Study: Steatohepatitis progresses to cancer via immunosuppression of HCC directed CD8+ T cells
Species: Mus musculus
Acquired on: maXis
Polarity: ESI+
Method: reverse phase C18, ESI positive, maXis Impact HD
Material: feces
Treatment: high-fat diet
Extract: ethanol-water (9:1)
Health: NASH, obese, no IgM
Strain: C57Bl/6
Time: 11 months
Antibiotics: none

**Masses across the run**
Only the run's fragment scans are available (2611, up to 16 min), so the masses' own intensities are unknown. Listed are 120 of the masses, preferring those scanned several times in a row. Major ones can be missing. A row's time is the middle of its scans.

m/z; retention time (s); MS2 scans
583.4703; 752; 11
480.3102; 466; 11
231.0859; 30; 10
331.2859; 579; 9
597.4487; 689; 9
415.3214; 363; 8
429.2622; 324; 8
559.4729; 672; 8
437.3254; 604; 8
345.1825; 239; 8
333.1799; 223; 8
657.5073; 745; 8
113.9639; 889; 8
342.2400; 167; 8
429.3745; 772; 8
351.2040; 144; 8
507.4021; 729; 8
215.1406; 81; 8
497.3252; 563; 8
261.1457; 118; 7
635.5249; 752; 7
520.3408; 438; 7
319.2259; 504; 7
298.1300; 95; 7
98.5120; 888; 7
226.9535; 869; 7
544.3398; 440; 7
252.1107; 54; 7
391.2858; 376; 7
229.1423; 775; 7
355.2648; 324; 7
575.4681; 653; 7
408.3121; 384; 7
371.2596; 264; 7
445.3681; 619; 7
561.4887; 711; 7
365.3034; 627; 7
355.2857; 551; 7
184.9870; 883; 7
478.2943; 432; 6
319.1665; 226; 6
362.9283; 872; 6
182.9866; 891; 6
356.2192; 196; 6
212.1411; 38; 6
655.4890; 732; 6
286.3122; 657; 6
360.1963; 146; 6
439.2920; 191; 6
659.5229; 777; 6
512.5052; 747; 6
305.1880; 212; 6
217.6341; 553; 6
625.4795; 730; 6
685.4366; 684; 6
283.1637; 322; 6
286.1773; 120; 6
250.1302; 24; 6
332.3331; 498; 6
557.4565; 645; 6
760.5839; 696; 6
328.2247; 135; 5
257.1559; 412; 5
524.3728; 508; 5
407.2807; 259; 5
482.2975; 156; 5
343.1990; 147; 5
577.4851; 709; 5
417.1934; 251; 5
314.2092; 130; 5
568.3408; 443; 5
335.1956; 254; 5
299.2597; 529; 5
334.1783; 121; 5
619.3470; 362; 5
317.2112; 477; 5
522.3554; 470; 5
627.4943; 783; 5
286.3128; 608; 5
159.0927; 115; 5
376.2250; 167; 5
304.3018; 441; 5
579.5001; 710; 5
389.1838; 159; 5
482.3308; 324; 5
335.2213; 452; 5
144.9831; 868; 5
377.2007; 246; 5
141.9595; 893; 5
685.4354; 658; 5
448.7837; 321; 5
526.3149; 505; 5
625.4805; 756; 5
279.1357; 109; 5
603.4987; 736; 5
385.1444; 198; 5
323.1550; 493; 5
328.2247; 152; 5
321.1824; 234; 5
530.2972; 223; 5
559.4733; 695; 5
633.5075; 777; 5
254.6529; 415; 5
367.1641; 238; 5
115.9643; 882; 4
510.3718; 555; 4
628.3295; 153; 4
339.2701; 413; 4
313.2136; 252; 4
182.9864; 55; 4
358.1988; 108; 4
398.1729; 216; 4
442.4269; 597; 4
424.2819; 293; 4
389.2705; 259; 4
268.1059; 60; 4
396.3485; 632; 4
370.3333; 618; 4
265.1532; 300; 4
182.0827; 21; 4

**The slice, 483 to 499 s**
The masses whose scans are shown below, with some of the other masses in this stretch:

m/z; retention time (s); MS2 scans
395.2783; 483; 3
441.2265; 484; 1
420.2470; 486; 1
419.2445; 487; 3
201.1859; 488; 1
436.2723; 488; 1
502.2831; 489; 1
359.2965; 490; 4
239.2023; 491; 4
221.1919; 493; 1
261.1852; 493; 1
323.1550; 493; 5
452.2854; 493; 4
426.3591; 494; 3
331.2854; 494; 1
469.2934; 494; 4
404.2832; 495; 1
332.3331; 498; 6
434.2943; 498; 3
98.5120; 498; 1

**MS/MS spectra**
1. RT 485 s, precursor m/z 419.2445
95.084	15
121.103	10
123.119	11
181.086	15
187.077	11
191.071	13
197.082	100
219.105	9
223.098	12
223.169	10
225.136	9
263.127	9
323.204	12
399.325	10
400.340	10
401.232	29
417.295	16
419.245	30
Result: Tentative composition C24H35O6+. Confidence 0.59.
Ranked candidates for C24H34O6 [M+H]+: CJ-13, COc1cc(OC)c2c(c1)C(CCCCCCC1CCC3(CCC(C)O3)O1)OC2=O (21%); not listed (79%)
Peak assignments: 419.245 C24H35O6+ (precursor); 401.232 C24H33O5+ (loss of H2O); 323.204 C22H27O2+; 263.127 C15H19O4+; 225.136 C9H21O6+; 223.169 C14H23O2+; 223.098 C12H15O4+; 197.082 C10H13O4+; 191.071 C11H11O3+; 187.077 C12H11O2+; 181.086 C10H13O3+; 123.119 C9H15+

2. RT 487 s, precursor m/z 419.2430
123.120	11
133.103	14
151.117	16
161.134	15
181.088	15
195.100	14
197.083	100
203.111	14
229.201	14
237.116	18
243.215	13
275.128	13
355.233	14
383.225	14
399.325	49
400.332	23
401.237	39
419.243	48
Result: Tentative composition C24H35O6+. This scan alone may not settle the call. Confidence 0.84.
Peak assignments: 419.243 C24H35O6+ (precursor); 401.237 C24H33O5+ (loss of H2O); 383.225 C24H31O4+ (loss of 2 H2O); 275.128 C16H19O4+; 197.083 C10H13O4+; 195.100 C11H15O3+; 181.088 C10H13O3+; 161.134 C12H17+; 133.103 C10H13+

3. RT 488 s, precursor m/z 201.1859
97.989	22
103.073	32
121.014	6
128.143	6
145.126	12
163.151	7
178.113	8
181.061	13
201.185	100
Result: Tentative composition C12H25O2+.

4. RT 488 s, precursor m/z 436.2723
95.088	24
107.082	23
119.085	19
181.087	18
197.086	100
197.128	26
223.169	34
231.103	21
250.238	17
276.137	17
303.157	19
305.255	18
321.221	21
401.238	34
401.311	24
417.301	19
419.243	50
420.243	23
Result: Tentative composition C24H38NO6+. This scan alone may not settle the call. Confidence 0.89.
Peak assignments: 420.243 C23H34NO6+ (loss of CH4); 419.243 C24H35O6+ (loss of NH3); 401.238 C24H33O5+ (loss of H2O + NH3); 321.221 C23H29O+; 231.103 C14H15O3+; 223.169 C14H23O2+; 181.087 C10H13O3+; 119.085 C9H11+

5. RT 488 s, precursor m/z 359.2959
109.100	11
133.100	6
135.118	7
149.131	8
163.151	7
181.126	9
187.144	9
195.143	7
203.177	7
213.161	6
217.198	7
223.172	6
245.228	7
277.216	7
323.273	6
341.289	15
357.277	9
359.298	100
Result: Ion formula C24H39O2+; adduct and structure open.

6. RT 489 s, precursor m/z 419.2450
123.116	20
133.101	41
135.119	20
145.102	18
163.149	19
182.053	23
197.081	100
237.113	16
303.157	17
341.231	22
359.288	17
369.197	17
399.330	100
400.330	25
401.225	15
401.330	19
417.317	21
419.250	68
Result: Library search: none. No formula scored well. Fragments with one fitting formula: 145.102 C11H13+, 135.119 C10H15+.

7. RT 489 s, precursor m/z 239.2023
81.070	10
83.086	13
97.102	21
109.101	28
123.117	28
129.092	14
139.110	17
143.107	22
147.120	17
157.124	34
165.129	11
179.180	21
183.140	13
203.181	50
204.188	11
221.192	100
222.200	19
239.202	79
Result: Ion C15H27O2+, likely [M+H]+ of C15H26O2; structure open. Confidence 0.91.
Peak assignments: 239.202 C15H27O2+ (precursor); 221.192 C15H25O+ (loss of H2O); 203.181 C15H23+ (loss of 2 H2O); 183.140 C11H19O2+ (loss of C4H8); 179.180 C13H23+ (loss of C2H4O2); 165.129 C11H17O+ (loss of C4H10O); 157.124 C9H17O2+ (loss of C6H10); 143.107 C8H15O2+ (loss of C7H12); 129.092 C7H13O2+; 123.117 C9H15+; 109.101 C8H13+; 97.102 C7H13+; 83.086 C6H11+; 81.070 C6H9+

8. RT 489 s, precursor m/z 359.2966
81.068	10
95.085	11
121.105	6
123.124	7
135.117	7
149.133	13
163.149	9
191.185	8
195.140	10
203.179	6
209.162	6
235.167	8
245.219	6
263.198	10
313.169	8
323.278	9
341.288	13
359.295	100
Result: Ion formula C24H39O2+; adduct and structure open.

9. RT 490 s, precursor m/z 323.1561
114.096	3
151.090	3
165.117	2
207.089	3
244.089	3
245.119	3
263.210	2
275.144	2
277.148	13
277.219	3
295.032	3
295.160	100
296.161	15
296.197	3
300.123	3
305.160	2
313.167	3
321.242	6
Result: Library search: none. Formula candidates: C17H24ClN2O2+, score 0.09. Precursor loses CO to 295.160.

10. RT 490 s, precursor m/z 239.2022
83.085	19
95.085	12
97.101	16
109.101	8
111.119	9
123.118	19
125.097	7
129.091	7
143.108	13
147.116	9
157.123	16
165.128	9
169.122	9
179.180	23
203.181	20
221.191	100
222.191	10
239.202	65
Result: Ion C15H27O2+, likely [M+H]+ of C15H26O2; structure open. Confidence 0.93.
Peak assignments: 239.202 C15H27O2+ (precursor); 221.191 C15H25O+ (loss of H2O); 203.181 C15H23+ (loss of 2 H2O); 179.180 C13H23+ (loss of C2H4O2); 169.122 C10H17O2+ (loss of C5H10); 165.128 C11H17O+ (loss of C4H10O); 157.123 C9H17O2+ (loss of C6H10); 143.108 C8H15O2+ (loss of C7H12); 129.091 C7H13O2+; 125.097 C8H13O+; 123.118 C9H15+; 109.101 C8H13+; 97.101 C7H13+; 95.085 C7H11+; 83.085 C6H11+

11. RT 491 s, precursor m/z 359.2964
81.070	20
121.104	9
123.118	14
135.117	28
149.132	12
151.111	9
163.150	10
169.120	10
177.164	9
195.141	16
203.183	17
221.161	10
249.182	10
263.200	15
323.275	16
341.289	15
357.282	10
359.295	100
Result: Ion formula C24H39O2+; adduct and structure open. Confidence 0.99.
Peak assignments: 359.295 C24H39O2+ (precursor); 341.289 C24H37O+ (loss of H2O); 323.275 C24H35+ (loss of 2 H2O); 263.200 C17H27O2+ (loss of C7H12); 195.141 C12H19O2+; 177.164 C13H21+; 163.150 C12H19+; 151.111 C10H15O+; 149.132 C11H17+; 135.117 C10H15+; 123.118 C9H15+; 81.070 C6H9+

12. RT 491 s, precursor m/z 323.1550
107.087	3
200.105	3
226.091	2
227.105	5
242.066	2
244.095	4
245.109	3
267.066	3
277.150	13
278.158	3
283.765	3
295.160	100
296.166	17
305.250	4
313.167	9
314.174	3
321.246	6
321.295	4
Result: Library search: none. No formula scored well. Precursor loses CO to 295.160, CH2O2 to 277.150.

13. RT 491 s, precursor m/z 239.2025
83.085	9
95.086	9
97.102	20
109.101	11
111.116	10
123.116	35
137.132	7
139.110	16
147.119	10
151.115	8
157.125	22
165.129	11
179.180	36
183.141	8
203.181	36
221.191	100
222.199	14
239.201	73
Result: Ion C15H27O2+, likely [M+H]+ of C15H26O2; structure open. Confidence 0.94.
Peak assignments: 239.201 C15H27O2+ (precursor); 221.191 C15H25O+ (loss of H2O); 203.181 C15H23+ (loss of 2 H2O); 183.141 C11H19O2+ (loss of C4H8); 179.180 C13H23+ (loss of C2H4O2); 165.129 C11H17O+ (loss of C4H10O); 137.132 C10H17+; 123.116 C9H15+; 111.116 C8H15+; 109.101 C8H13+; 97.102 C7H13+; 95.086 C7H11+; 83.085 C6H11+

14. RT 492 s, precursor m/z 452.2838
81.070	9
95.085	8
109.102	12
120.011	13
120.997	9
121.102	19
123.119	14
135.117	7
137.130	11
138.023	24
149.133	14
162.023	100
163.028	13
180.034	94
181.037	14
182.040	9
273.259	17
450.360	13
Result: Tentatively CC(=O)NC(CS(=O)CC=C(C)CCC=C(C)CCC=C(C)CCC=C(C)C)C(=O)O (C25H41NO4S, [M+H]+). Confidence 0.53.
Ranked candidates for C25H41NO4S [M+H]+: CC(=O)NC(CS(=O)CC=C(C)CCC=C(C)CCC=C(C)CCC=C(C)C)C(=O)O (53%); not listed (47%)
Peak assignments: 273.259 C20H33+; 180.034 C5H10NO4S+; 162.023 C5H8NO3S+; 149.133 C11H17+; 138.023 C3H8NO3S+; 135.117 C10H15+; 123.119 C9H15+; 121.102 C9H13+; 120.997 C3H5O3S+; 120.011 C3H6NO2S+; 109.102 C8H13+; 95.085 C7H11+; 81.070 C6H9+

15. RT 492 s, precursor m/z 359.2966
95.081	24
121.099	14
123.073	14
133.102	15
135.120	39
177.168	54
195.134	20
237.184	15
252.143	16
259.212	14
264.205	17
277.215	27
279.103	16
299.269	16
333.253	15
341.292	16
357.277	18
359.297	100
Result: Tentative composition C24H39O2+. Much of the strong signal is not assigned to this ion.

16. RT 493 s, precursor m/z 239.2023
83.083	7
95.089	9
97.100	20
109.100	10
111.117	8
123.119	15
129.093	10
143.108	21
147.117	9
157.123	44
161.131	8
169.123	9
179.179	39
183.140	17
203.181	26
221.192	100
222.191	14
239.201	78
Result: Ion C15H27O2+, likely [M+H]+ of C15H26O2; structure open. Confidence 0.93.
Peak assignments: 239.201 C15H27O2+ (precursor); 221.192 C15H25O+ (loss of H2O); 203.181 C15H23+ (loss of 2 H2O); 183.140 C11H19O2+ (loss of C4H8); 179.179 C13H23+ (loss of C2H4O2); 169.123 C10H17O2+ (loss of C5H10); 157.123 C9H17O2+ (loss of C6H10); 143.108 C8H15O2+ (loss of C7H12); 129.093 C7H13O2+; 123.119 C9H15+; 111.117 C8H15+; 109.100 C8H13+; 97.100 C7H13+

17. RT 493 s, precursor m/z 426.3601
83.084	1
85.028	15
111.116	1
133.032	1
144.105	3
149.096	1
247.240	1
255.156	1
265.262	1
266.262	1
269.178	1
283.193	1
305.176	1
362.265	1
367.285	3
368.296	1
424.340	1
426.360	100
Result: [M+H]+ of C25H47NO4. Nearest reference: CAR 18:1; the fit is partial. The chain is known only by its carbons and double bonds.
Peak assignments: 426.360 C25H48NO4+ (precursor); 367.285 C22H39O4+ (loss of C3H9N); 283.193 C16H27O4+; 269.178 C15H25O4+; 247.240 C18H31+; 85.028 C4H5O2+

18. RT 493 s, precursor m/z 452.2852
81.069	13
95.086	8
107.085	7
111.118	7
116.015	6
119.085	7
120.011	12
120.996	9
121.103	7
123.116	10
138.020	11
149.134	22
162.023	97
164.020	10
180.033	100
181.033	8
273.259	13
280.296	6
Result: Tentatively CC(=O)NC(CS(=O)CC=C(C)CCC=C(C)CCC=C(C)CCC=C(C)C)C(=O)O (C25H41NO4S, [M+H]+). Confidence 0.52.
Ranked candidates for C25H41NO4S [M+H]+: CC(=O)NC(CS(=O)CC=C(C)CCC=C(C)CCC=C(C)CCC=C(C)C)C(=O)O (52%); not listed (48%)
Peak assignments: 273.259 C20H33+; 181.033 C9H9O2S+; 180.033 C5H10NO4S+; 162.023 C5H8NO3S+; 149.134 C11H17+; 138.020 C6H4NO3+; 123.116 C9H15+; 121.103 C9H13+; 120.996 C3H5O3S+; 120.011 C3H6NO2S+; 119.085 C9H11+; 111.118 C8H15+; 107.085 C8H11+; 95.086 C7H11+; 81.069 C6H9+

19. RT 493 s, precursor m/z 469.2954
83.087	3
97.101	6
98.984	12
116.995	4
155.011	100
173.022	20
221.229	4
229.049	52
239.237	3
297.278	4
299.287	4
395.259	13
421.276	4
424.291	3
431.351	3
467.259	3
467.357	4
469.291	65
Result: Lipid LPG O-16:1 (C22H45O8P, [M+H]+); chains and positions are not fixed. Confidence 0.91.
Peak assignments: 469.291 C22H46O8P+ (precursor); 395.259 C19H40O6P+ (loss of C3H6O2); 155.011 C3H8O5P+; 98.984 H4O4P+; 97.101 C7H13+

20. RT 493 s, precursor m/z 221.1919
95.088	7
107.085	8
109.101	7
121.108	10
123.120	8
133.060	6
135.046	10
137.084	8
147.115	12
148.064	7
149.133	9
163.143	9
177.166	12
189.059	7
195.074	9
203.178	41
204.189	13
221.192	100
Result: Tentative composition C15H25O+.

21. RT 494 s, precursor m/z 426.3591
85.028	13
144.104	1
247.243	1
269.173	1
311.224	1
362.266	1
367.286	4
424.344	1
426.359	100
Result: Ion formula C25H48NO4+; adduct and structure open. Confidence 1.00. Class: Fatty Acyls.
Peak assignments: 426.359 C25H48NO4+ (precursor); 367.286 C22H39O4+ (loss of C3H9N); 311.224 C18H31O4+; 269.173 C15H25O4+; 247.243 C18H31+; 144.104 C7H14NO2+; 85.028 C4H5O2+

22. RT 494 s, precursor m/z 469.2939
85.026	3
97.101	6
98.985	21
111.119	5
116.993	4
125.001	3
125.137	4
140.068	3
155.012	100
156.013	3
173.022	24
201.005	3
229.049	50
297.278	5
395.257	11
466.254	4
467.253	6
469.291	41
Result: Lipid LPG O-16:1 (C22H45O8P, [M+H]+); chains and positions are not fixed. Confidence 0.92.
Peak assignments: 469.291 C22H46O8P+ (precursor); 395.257 C19H40O6P+ (loss of C3H6O2); 297.278 C19H37O2+; 155.012 C3H8O5P+; 98.985 H4O4P+; 97.101 C7H13+

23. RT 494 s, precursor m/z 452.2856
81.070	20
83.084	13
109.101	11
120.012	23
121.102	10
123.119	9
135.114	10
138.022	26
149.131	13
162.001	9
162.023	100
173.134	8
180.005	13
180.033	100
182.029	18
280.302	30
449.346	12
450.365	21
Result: Tentatively CC(=O)NC(CS(=O)CC=C(C)CCC=C(C)CCC=C(C)CCC=C(C)C)C(=O)O (C25H41NO4S, [M+H]+). Confidence 0.50.
Ranked candidates for C25H41NO4S [M+H]+: CC(=O)NC(CS(=O)CC=C(C)CCC=C(C)CCC=C(C)CCC=C(C)C)C(=O)O (50%); not listed (50%)
Peak assignments: 280.302 C19H38N+; 182.029 C8H8NO2S+; 180.033 C5H10NO4S+; 173.134 C13H17+; 162.023 C5H8NO3S+; 138.022 C3H8NO3S+; 123.119 C9H15+; 121.102 C9H13+; 120.012 C3H6NO2S+; 109.101 C8H13+; 81.070 C6H9+

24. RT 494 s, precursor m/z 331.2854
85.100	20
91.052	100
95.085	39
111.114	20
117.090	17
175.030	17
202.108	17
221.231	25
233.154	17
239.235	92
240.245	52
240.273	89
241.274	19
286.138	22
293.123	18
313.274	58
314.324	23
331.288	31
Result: Tentative composition C19H39O4+. Much of the strong signal is not assigned to this ion.

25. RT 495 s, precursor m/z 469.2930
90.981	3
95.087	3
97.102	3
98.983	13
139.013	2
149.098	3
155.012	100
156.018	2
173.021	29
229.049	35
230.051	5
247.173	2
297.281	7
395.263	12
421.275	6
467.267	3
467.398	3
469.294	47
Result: Lipid LPG O-16:1 (C22H45O8P, [M+H]+); chains and positions are not fixed. Confidence 0.91.
Peak assignments: 469.294 C22H46O8P+ (precursor); 421.275 C21H42O6P+ (loss of CH4O2); 297.281 C19H37O2+; 173.021 C3H10O6P+; 98.983 H4O4P+

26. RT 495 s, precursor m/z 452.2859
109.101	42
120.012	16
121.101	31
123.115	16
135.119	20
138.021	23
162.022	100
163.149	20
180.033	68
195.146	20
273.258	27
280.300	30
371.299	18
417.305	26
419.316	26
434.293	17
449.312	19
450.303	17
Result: Tentative composition C25H42NO4S+. This scan alone may not settle the call. Confidence 0.78.
Ranked candidates for C25H41NO4S [M+H]+: CC(=O)NC(CS(=O)CC=C(C)CCC=C(C)CCC=C(C)CCC=C(C)C)C(=O)O (23%); not listed (77%)
Peak assignments: 371.299 C25H39O2+ (loss of H3NO2S); 280.300 C19H38N+; 273.258 C20H33+; 180.033 C5H10NO4S+; 163.149 C12H19+; 162.022 C5H8NO3S+; 135.119 C10H15+; 121.101 C9H13+; 120.012 C3H6NO2S+; 109.101 C8H13+

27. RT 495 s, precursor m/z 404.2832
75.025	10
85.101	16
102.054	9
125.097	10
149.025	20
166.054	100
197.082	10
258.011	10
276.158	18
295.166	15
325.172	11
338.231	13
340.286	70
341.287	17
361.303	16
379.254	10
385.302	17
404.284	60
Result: Ion formula C21H42NO4S+; adduct and structure open. Confidence 0.94.
Ranked candidates for C21H41NO4S [M+H]+: 2-(hexadecanoylamino)-3-methylsulfinylbutanoic acid, CCCCCCCCCCCCCCCC(=O)NC(C(=O)O)C(C)S(C)=O (20%); 2-(hexadecanoylamino)-4-methylsulfinylbutanoic acid, CCCCCCCCCCCCCCCC(=O)NC(CCS(C)=O)C(=O)O (in silico) (4%); not listed (76%)
Peak assignments: 404.284 C21H42NO4S+ (precursor); 340.286 C20H38NO3+ (loss of CH4OS); 197.082 C10H13O4+; 166.054 C5H12NO3S+; 125.097 C8H13O+; 102.054 C4H8NO2+; 85.101 C6H13+; 75.025 C3H7S+

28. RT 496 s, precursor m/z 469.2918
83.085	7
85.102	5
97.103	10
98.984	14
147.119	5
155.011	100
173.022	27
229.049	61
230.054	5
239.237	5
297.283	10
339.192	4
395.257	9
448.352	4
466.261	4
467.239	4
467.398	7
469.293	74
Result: Probably LPG O-16:1, C22H45O8P, as [M+H]+. Confidence 0.90.
Peak assignments: 469.293 C22H46O8P+ (precursor); 395.257 C19H40O6P+ (loss of C3H6O2); 339.192 C15H32O6P+; 297.283 C19H37O2+; 239.237 C16H31O+; 155.011 C3H8O5P+; 147.119 C11H15+; 98.984 H4O4P+; 97.103 C7H13+; 85.102 C6H13+; 83.085 C6H11+

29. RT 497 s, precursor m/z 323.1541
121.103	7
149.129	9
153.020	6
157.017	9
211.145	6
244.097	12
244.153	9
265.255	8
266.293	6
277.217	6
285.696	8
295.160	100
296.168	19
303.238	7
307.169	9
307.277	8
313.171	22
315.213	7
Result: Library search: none. No formula scored well. Precursor loses CO to 295.160. Fragments with one fitting formula: 121.103 C9H13+.

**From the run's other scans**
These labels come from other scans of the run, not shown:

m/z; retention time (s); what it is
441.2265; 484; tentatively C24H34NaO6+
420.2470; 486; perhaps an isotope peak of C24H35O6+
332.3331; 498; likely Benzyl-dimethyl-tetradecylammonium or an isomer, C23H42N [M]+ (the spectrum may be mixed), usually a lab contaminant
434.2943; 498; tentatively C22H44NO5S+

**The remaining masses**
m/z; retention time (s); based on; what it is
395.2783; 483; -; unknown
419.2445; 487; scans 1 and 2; tentatively C24H35O6+
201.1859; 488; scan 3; tentatively C12H25O2+
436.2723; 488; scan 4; tentatively C24H38NO6+
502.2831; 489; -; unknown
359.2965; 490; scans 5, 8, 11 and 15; probably C24H39O2+
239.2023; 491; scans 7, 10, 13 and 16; probably C15H26O2 [M+H]+
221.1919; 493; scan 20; tentatively C15H25O+
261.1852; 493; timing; probably [M+Na]+ of the molecule that gives 239.2023 (C15H26O2)
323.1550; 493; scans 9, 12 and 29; unknown
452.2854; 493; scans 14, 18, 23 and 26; tentatively CC(=O)NC(CS(=O)CC=C(C)CCC=C(C)CCC=C(C)CCC=C(C)C)C(=O)O, C25H41NO4S [M+H]+
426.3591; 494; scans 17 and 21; tentatively CAR 18:1 or an isomer, C25H47NO4 [M+H]+
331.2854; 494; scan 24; tentatively C19H39O4+ (the spectrum may be mixed)
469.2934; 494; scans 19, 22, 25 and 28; LPG O-16:1, C22H45O8P [M+H]+
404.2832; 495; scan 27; C21H42NO4S+
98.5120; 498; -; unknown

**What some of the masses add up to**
- At 491 s, 2 masses probably come from one molecule, C15H26O2: 239.2023 [M+H]+ and 261.1852 [M+Na]+.